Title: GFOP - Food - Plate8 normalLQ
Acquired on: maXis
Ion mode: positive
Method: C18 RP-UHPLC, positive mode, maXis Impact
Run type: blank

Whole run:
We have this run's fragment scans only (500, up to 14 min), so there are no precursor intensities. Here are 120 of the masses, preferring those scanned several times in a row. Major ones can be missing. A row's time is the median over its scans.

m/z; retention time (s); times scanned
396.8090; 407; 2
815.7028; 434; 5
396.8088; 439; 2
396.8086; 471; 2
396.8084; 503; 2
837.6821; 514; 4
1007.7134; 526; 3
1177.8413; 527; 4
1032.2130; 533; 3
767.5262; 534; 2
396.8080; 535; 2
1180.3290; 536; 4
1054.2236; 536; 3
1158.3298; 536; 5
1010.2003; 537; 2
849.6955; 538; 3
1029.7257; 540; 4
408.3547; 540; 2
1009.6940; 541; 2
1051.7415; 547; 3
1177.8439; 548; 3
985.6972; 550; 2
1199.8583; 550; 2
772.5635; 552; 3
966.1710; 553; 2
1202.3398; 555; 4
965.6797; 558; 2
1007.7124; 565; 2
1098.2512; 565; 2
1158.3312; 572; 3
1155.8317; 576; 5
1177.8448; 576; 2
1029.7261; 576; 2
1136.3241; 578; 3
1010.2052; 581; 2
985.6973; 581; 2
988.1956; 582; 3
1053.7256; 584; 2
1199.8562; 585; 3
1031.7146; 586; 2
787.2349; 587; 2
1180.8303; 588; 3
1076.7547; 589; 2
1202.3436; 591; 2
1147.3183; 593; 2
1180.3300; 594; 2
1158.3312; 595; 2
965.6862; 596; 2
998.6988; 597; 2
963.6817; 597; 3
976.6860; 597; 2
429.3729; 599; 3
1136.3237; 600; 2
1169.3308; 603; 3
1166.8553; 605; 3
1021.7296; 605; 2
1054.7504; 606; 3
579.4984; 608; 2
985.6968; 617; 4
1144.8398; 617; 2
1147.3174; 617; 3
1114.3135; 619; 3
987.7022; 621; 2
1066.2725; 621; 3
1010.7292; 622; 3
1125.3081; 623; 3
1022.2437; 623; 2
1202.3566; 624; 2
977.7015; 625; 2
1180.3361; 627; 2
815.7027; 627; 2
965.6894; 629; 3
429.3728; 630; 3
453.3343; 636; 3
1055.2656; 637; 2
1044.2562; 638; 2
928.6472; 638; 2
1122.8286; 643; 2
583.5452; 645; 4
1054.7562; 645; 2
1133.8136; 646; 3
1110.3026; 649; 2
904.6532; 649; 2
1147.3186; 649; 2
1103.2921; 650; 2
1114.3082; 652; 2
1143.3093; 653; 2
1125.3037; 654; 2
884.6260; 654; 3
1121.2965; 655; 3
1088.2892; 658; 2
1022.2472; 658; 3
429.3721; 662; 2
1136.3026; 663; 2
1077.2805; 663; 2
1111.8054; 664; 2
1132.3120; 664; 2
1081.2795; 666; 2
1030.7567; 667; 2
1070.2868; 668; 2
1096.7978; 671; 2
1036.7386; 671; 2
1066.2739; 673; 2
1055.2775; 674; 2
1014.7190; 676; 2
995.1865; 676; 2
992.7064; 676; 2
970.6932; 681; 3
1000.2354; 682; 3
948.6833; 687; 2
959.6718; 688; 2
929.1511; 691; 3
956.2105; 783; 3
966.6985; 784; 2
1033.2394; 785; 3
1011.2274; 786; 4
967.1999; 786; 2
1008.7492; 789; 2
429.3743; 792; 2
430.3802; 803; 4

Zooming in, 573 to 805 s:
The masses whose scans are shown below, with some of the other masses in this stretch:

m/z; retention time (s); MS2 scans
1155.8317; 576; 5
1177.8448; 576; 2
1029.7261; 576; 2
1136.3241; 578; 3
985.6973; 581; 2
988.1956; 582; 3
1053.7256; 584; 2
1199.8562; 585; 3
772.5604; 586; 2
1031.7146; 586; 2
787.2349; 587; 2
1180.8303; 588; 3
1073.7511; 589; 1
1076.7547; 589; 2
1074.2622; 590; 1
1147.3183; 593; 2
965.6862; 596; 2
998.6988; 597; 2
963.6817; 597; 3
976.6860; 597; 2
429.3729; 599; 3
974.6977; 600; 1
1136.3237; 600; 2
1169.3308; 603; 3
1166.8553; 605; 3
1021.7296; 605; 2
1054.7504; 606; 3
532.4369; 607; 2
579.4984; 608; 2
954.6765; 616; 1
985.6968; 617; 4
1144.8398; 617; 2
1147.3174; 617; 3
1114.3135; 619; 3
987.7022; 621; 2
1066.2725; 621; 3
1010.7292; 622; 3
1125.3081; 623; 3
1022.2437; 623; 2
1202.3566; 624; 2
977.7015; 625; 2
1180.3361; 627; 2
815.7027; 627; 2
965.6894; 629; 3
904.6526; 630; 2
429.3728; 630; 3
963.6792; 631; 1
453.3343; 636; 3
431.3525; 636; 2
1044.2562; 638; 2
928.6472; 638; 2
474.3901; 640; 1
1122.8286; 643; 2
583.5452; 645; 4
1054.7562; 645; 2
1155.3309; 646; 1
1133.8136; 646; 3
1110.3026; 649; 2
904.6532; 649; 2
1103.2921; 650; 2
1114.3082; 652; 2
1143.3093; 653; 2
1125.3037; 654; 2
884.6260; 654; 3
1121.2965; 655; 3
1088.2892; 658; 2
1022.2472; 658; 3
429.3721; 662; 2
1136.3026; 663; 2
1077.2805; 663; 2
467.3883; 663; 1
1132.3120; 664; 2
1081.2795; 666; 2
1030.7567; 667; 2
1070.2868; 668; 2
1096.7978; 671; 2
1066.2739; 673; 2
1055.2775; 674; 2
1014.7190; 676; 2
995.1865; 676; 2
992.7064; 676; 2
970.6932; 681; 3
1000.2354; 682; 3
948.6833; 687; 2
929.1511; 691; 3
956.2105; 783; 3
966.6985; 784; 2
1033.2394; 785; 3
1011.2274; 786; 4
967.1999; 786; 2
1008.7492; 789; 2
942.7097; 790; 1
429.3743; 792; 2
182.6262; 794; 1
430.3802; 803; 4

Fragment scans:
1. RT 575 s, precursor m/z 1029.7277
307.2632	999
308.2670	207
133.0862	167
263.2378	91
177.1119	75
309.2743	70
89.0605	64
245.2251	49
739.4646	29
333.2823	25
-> Fragments with one fitting formula: 89.0605 C4H9O2+.

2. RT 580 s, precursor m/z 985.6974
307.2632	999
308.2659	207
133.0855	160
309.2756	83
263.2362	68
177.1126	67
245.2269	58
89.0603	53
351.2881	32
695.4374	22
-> Ion formula probably C58H97O12+. (p = 0.51)

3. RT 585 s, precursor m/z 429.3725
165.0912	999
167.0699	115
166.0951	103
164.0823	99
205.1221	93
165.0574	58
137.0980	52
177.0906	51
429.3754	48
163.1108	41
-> Likely formula C29H48O2 ([M+H]+, ion C29H49O2+). (p = 0.80). Class: Prenol lipids.
Peak assignments: 163.1108 C11H15O+; 165.0912 C10H13O2+; 177.0906 C11H13O2+; 205.1221 C13H17O2+; 429.3754 C29H49O2+ (precursor)
Structure candidates for C29H48O2 [M+H]+, most likely first: Cc1c(C)c2c(c(C)c1O)CCC(C)(C=CCC(C)CCCC(C)CCCC(C)C)O2 (19%); Cc1c(C)c2c(c(C)c1O)CCC(C)(CCCC(C)CCCC(C)CCC1CC1C)O2 (5%); C=C(C)C(CCC(C)CCCC(C)C)CCC1(C)CCc2c(C)c(O)c(C)c(C)c2O1 (4%); CCCCCCCCCCCCCC=CCC1(C)CCc2c(C)c(O)c(C)c(C)c2O1 (3%); something else (69%)

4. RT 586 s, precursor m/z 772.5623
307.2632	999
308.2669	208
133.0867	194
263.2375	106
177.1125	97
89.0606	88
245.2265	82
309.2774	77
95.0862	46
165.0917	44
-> Fragments with one fitting formula: 89.0606 C4H9O2+.

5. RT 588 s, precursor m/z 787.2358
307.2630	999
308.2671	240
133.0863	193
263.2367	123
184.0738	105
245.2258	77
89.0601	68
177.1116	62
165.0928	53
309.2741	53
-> Fragments with one fitting formula: 89.0601 C4H9O2+.

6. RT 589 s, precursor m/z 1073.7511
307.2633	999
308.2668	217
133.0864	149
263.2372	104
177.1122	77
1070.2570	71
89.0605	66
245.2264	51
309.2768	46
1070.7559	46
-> Fragments with one fitting formula: 89.0605 C4H9O2+.

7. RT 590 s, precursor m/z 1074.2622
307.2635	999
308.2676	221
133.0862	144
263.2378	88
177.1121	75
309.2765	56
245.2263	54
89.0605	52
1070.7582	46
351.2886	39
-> Fragments with one fitting formula: 89.0605 C4H9O2+.

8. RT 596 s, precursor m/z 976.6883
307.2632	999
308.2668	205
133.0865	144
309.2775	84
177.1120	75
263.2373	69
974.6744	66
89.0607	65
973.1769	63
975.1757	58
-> Fragments with one fitting formula: 89.0607 C4H9O2+.

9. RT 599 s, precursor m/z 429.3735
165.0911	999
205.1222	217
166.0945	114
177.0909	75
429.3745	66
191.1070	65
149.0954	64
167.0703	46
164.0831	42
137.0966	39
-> Likely formula C29H48O2 ([M+H]+, ion C29H49O2+). (p = 0.81).
Peak assignments: 149.0954 C10H13O+; 165.0911 C10H13O2+; 177.0909 C11H13O2+; 191.1070 C12H15O2+; 205.1222 C13H17O2+; 429.3745 C29H49O2+ (precursor)
Structure candidates for C29H48O2 [M+H]+, most likely first: Cc1c(C)c2c(c(C)c1O)CCC(C)(C=CCC(C)CCCC(C)CCCC(C)C)O2 (19%); Cc1c(C)c2c(c(C)c1O)CCC(C)(CCCC(C)CCCC(C)CCC1CC1C)O2 (5%); C=C(C)C(CCC(C)CCCC(C)C)CCC1(C)CCc2c(C)c(O)c(C)c(C)c2O1 (4%); CCCCCCCCCCCCCC=CCC1(C)CCc2c(C)c(O)c(C)c(C)c2O1 (3%); something else (69%)

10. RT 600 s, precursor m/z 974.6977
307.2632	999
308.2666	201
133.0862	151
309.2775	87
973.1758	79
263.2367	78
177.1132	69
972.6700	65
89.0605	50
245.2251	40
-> Fragments with one fitting formula: 89.0605 C4H9O2+.

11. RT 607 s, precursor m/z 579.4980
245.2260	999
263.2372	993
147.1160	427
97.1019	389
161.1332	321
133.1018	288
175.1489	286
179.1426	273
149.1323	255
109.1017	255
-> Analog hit: *OC(CC=CCCCCCCCC(=O)O)CCCCCC with * = one 16:1 acyl chain | [M+H]+ | delta +44.0262 | +C2H4O. Ion C36H67O5+, neutral C36H66O5. The scaffold is a hypothesis.
Peak assignments: 147.1160 C11H15+; 149.1323 C11H17+; 161.1332 C12H17+; 175.1489 C13H19+; 179.1426 C12H19O+

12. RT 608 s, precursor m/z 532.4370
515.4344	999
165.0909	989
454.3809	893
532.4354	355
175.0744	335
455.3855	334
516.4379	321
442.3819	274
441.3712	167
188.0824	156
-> Ion formula probably C33H58NO4+. (p = 0.70).
Peak assignments: 165.0909 C10H13O2+; 175.0744 C11H11O2+; 188.0824 C12H12O2+•; 441.3712 C30H49O2+ loss of C3H9NO2; 442.3819 C30H50O2+•; 454.3809 C31H50O2+•; 515.4344 C33H57NO3+•; 532.4354 C33H58NO4+ (precursor)

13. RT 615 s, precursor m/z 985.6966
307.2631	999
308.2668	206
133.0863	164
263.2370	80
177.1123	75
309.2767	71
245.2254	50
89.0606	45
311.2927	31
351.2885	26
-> Ion formula probably C58H97O12+. (p = 0.51)

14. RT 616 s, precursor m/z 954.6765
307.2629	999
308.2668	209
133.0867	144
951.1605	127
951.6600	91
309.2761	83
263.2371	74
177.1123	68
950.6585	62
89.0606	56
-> Fragments with one fitting formula: 89.0606 C4H9O2+.

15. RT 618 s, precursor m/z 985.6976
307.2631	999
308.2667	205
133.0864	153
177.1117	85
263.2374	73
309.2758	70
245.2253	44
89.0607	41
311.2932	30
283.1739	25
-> Ion formula probably C58H97O12+. (p = 0.51)

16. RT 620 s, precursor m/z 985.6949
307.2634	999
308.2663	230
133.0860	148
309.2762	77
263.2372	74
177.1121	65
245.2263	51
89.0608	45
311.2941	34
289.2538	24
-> Ion formula probably C58H97O12+. (p = 0.51)

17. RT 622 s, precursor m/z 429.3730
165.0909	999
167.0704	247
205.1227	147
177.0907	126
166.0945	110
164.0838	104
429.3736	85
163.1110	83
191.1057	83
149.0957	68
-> Ion formula probably C29H49O2+. (p = 0.58).
Peak assignments: 149.0957 C10H13O+; 163.1110 C11H15O+; 164.0838 C10H12O2+•; 165.0909 C10H13O2+; 177.0907 C11H13O2+; 191.1057 C12H15O2+; 205.1227 C13H17O2+; 429.3736 C29H49O2+ (precursor)

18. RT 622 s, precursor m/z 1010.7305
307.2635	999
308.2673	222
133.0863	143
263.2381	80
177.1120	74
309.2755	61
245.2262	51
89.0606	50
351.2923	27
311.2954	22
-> Fragments with one fitting formula: 89.0606 C4H9O2+.

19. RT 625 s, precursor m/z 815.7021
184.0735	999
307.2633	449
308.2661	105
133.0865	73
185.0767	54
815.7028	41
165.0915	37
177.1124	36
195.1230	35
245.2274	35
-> sphingomyelin; SM 42:1;O2; C47H95N2O6P; [M+H]+.
Peak assignments: 184.0735 C5H15NO4P+; 815.7028 C47H96N2O6P+ (precursor)

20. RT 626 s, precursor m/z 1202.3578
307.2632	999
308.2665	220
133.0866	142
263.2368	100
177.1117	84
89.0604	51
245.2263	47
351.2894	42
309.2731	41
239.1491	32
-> Fragments with one fitting formula: 89.0604 C4H9O2+.

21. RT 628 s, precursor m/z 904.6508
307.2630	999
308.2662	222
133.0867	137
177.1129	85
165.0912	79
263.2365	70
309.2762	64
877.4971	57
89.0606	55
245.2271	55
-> Fragments with one fitting formula: 89.0606 C4H9O2+.

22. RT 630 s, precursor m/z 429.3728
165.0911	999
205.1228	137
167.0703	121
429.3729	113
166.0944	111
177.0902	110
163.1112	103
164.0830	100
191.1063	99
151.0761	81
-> Likely formula C29H48O2 ([M+H]+, ion C29H49O2+). (p = 0.74). Class: Prenol lipids.
Peak assignments: 151.0761 C9H11O2+; 163.1112 C11H15O+; 164.0830 C10H12O2+•; 165.0911 C10H13O2+; 177.0902 C11H13O2+; 191.1063 C12H15O2+; 205.1228 C13H17O2+; 429.3729 C29H49O2+ (precursor)

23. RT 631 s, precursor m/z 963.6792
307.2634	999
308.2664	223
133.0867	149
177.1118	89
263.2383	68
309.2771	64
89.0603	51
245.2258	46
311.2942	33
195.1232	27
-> Fragments with one fitting formula: 89.0603 C4H9O2+.

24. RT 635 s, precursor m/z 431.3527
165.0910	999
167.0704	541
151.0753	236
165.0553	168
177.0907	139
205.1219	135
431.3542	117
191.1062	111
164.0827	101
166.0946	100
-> Ion formula probably C28H47O3+. This scan alone may not settle the call. (p = 0.70).
Peak assignments: 151.0753 C9H11O2+; 164.0827 C10H12O2+•; 165.0553 C9H9O3+; 165.0910 C10H13O2+; 167.0704 C9H11O3+; 177.0907 C11H13O2+; 191.1062 C12H15O2+; 205.1219 C13H17O2+; 431.3542 C28H47O3+ (precursor)

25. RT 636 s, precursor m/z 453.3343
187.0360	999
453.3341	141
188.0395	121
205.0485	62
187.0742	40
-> Ion formula probably C28H46NaO3+. (p = 0.58).
Peak assignments: 187.0360 C9H8NaO3+; 453.3341 C28H46NaO3+ (precursor)
Structure candidates for C28H46O3 [M+Na]+, most likely first: Cc1c(O)cc2c(c1C=O)OC(C)(CCCC(C)CCCC(C)CCCC(C)C)CC2 (11%); Cc1cc(O)c(C=O)c2c1OC(C)(CCCC(C)CCCC(C)CCCC(C)C)CC2 (10%); CC(=O)c1c(O)ccc2c1OC(C)(CCCC(C)CCCC(C)CCCC(C)C)CC2 (6%); CC(=O)c1cc2c(cc1O)OC(C)(CCCC(C)CCCC(C)CCCC(C)C)CC2 (4%); something else (69%)

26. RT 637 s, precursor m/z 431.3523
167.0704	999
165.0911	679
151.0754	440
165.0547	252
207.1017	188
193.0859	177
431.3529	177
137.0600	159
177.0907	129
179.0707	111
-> Ion formula probably C28H47O3+. (p = 0.72).
Peak assignments: 137.0600 C8H9O2+; 151.0754 C9H11O2+; 165.0547 C9H9O3+; 165.0911 C10H13O2+; 167.0704 C9H11O3+; 177.0907 C11H13O2+; 179.0707 C10H11O3+; 193.0859 C11H13O3+; 207.1017 C12H15O3+; 431.3529 C28H47O3+ (precursor)

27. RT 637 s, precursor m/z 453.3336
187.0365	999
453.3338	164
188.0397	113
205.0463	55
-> Ion formula probably C28H46NaO3+. (p = 0.58).
Peak assignments: 187.0365 C9H8NaO3+; 453.3338 C28H46NaO3+ (precursor)
Structure candidates for C28H46O3 [M+Na]+, most likely first: Cc1c(O)cc2c(c1C=O)OC(C)(CCCC(C)CCCC(C)CCCC(C)C)CC2 (11%); Cc1cc(O)c(C=O)c2c1OC(C)(CCCC(C)CCCC(C)CCCC(C)C)CC2 (10%); CC(=O)c1c(O)ccc2c1OC(C)(CCCC(C)CCCC(C)CCCC(C)C)CC2 (6%); CC(=O)c1cc2c(cc1O)OC(C)(CCCC(C)CCCC(C)CCCC(C)C)CC2 (4%); something else (69%)

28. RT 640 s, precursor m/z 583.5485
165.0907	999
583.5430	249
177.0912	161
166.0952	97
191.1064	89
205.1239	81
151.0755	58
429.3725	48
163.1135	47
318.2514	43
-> Ranked ion formulas (unconfirmed): C37H75O2S+ 0.35; C40H71O2+ 0.19.

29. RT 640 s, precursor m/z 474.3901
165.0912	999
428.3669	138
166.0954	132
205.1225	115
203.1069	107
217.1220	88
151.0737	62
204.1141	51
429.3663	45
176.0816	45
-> Ranked ion formulas (unconfirmed): C25H52N3O5+ 0.16.

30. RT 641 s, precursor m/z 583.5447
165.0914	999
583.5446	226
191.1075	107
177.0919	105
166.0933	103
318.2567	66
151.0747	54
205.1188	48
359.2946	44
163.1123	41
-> Ranked ion formulas (unconfirmed): C40H71O2+ 0.87. Top candidate: [M+H]+ of C40H70O2. Under C40H71O2+: peaks explained: 359.2946 C24H39O2+, 191.1075 C12H15O2+, 177.0919 C11H13O2+, 165.0914 C10H13O2+, 163.1123 C11H15O+, 151.0747 C9H11O2+.

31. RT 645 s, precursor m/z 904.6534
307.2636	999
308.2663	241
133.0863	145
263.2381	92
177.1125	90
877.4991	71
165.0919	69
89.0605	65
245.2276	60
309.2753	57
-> Fragments with one fitting formula: 165.0919 C10H13O2+, 89.0605 C4H9O2+.

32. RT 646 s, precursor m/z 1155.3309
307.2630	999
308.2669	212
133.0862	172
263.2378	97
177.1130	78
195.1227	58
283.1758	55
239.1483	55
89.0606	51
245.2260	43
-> Fragments with one fitting formula: 89.0606 C4H9O2+.

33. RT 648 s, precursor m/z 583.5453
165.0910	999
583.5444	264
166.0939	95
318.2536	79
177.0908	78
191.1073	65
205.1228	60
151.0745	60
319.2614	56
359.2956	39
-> Ranked ion formulas (unconfirmed): C40H71O2+ 0.87. Top candidate: [M+H]+ of C40H70O2. Under C40H71O2+: fragments: 319.2614 C21H35O2+, 205.1228 C13H17O2+, 191.1073 C12H15O2+, 177.0908 C11H13O2+, 165.0910 C10H13O2+, 151.0745 C9H11O2+.

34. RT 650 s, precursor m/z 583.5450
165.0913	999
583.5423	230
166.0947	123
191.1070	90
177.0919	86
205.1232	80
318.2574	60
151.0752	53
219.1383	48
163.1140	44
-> Ranked ion formulas (unconfirmed): C40H71O2+ 0.82. Top candidate: [M+H]+ of C40H70O2. Under C40H71O2+: fragments: 219.1383 C14H19O2+, 205.1232 C13H17O2+, 191.1070 C12H15O2+, 177.0919 C11H13O2+, 165.0913 C10H13O2+, 151.0752 C9H11O2+.

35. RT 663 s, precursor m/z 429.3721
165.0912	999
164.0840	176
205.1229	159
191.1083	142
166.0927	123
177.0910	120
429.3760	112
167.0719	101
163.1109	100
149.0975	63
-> Likely formula C29H48O2 ([M+H]+, ion C29H49O2+). (p = 0.73). Class: Prenol lipids.
Peak assignments: 163.1109 C11H15O+; 164.0840 C10H12O2+•; 165.0912 C10H13O2+; 177.0910 C11H13O2+; 205.1229 C13H17O2+; 429.3760 C29H49O2+ (precursor)

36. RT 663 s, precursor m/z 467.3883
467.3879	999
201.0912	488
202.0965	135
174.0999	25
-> Ion formula probably C32H51O2+. (p = 0.71).
Peak assignments: 201.0912 C13H13O2+; 467.3879 C32H51O2+ (precursor)
Structure candidates for C32H50O2 [M+H]+, most likely first: CC(=CCc1ccc2c(O)c(C)c(C)c(O)c2c1)CCCC(C)CCCC(C)CCCC(C)C (14%); something else (86%)

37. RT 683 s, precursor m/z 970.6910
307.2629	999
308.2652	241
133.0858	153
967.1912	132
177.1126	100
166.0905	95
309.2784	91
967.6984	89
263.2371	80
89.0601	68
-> Fragments with one fitting formula: 89.0601 C4H9O2+.

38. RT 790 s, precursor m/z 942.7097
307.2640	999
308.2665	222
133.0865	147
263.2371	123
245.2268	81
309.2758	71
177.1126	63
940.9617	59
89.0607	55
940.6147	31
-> Fragments with one fitting formula: 89.0607 C4H9O2+.

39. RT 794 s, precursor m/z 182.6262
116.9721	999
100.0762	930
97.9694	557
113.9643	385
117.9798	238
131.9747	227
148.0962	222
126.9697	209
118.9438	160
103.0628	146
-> Likely inorganic or metal-containing ion. (p = 0.65)

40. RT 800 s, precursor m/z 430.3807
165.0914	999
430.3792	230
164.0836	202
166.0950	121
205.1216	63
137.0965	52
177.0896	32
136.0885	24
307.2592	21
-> Ranked ion formulas (unconfirmed): C25H53NO2P+ 0.10. Fragments with one fitting formula: 137.0965 C9H13O+.

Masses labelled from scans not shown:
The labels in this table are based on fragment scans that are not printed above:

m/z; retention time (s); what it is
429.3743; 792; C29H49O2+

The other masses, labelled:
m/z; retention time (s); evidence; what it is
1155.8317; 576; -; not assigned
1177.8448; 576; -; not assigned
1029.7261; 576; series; likely a PEG-type polymer or detergent, in a series 44.026 Da apart in neutral mass
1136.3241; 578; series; likely a PEG-type polymer or detergent, in a series 44.026 Da apart in neutral mass
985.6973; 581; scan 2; tentatively C58H97O12+, in a PEG-type series, so probably a contaminant
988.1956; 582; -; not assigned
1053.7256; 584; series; likely a PEG-type polymer or detergent, in a series 44.026 Da apart in neutral mass
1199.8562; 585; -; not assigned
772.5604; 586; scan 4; not assigned
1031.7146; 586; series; likely a PEG-type polymer or detergent, in a series 44.026 Da apart in neutral mass
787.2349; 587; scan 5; not assigned
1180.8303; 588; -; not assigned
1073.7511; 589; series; likely a PEG-type polymer or detergent, in a series 44.026 Da apart in neutral mass
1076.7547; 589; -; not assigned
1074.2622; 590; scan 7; not assigned
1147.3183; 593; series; likely a PEG-type polymer or detergent, in a series 44.026 Da apart in neutral mass
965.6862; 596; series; likely a PEG-type polymer or detergent, in a series 44.026 Da apart in neutral mass
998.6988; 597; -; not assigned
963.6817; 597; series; likely a PEG-type polymer or detergent, in a series 44.026 Da apart in neutral mass
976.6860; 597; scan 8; not assigned
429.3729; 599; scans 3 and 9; probably C29H48O2 [M+H]+
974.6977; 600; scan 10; not assigned
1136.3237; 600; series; likely a PEG-type polymer or detergent, in a series 44.026 Da apart in neutral mass
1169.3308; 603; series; likely a PEG-type polymer or detergent, in a series 44.026 Da apart in neutral mass
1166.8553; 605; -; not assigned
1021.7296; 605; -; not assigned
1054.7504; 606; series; likely a PEG-type polymer or detergent, in a series 44.026 Da apart in neutral mass
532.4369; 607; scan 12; tentatively C33H58NO4+
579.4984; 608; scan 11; probably C36H66O5 [M+H]+
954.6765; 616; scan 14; not assigned
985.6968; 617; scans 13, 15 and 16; tentatively C58H97O12+, in a PEG-type series, so probably a contaminant
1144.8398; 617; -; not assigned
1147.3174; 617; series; likely a PEG-type polymer or detergent, in a series 44.026 Da apart in neutral mass
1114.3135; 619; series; likely a PEG-type polymer or detergent, in a series 44.026 Da apart in neutral mass
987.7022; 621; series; likely a PEG-type polymer or detergent, in a series 44.026 Da apart in neutral mass
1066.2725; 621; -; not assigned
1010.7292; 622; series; likely a PEG-type polymer or detergent, in a series 44.026 Da apart in neutral mass
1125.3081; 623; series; likely a PEG-type polymer or detergent, in a series 44.026 Da apart in neutral mass
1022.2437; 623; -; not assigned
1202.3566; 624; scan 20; not assigned
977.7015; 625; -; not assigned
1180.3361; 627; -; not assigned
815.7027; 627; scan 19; SM 42:1;O2, C47H95N2O6P [M+H]+
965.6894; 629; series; likely a PEG-type polymer or detergent, in a series 44.026 Da apart in neutral mass
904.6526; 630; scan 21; not assigned
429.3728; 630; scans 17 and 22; probably C29H48O2 [M+H]+
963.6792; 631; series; likely a PEG-type polymer or detergent, in a series 44.026 Da apart in neutral mass
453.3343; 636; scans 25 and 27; tentatively C28H46NaO3+
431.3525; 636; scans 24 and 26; tentatively C28H47O3+
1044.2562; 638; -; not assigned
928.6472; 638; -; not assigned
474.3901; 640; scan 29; not assigned
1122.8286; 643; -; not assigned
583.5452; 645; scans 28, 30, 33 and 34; not assigned
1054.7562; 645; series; likely a PEG-type polymer or detergent, in a series 44.026 Da apart in neutral mass
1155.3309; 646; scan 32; not assigned
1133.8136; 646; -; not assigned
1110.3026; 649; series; likely a PEG-type polymer or detergent, in a series 44.026 Da apart in neutral mass
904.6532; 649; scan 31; not assigned
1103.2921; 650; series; likely a PEG-type polymer or detergent, in a series 44.026 Da apart in neutral mass
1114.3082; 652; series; likely a PEG-type polymer or detergent, in a series 44.026 Da apart in neutral mass
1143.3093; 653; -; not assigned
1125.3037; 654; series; likely a PEG-type polymer or detergent, in a series 44.026 Da apart in neutral mass
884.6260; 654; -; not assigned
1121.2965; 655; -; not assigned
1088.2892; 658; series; likely a PEG-type polymer or detergent, in a series 44.026 Da apart in neutral mass
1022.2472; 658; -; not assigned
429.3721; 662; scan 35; probably C29H48O2 [M+H]+
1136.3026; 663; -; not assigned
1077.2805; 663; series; likely a PEG-type polymer or detergent, in a series 44.026 Da apart in neutral mass
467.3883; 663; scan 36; tentatively C32H51O2+
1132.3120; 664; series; likely a PEG-type polymer or detergent, in a series 44.026 Da apart in neutral mass
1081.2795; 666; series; likely a PEG-type polymer or detergent, in a series 44.026 Da apart in neutral mass
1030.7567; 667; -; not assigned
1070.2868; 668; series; likely a PEG-type polymer or detergent, in a series 44.026 Da apart in neutral mass
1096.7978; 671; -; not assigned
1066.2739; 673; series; likely a PEG-type polymer or detergent, in a series 44.026 Da apart in neutral mass
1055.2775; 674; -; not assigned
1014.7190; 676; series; likely a PEG-type polymer or detergent, in a series 44.026 Da apart in neutral mass
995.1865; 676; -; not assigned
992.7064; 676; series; likely a PEG-type polymer or detergent, in a series 44.026 Da apart in neutral mass
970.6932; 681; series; likely a PEG-type polymer or detergent, in a series 44.026 Da apart in neutral mass
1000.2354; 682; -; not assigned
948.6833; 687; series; likely a PEG-type polymer or detergent, in a series 44.026 Da apart in neutral mass
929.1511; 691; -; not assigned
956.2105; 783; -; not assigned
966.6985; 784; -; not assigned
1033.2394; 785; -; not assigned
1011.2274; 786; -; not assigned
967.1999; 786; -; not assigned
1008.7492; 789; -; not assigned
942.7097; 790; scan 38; not assigned
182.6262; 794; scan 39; probably an inorganic or metal-containing ion
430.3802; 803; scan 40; not assigned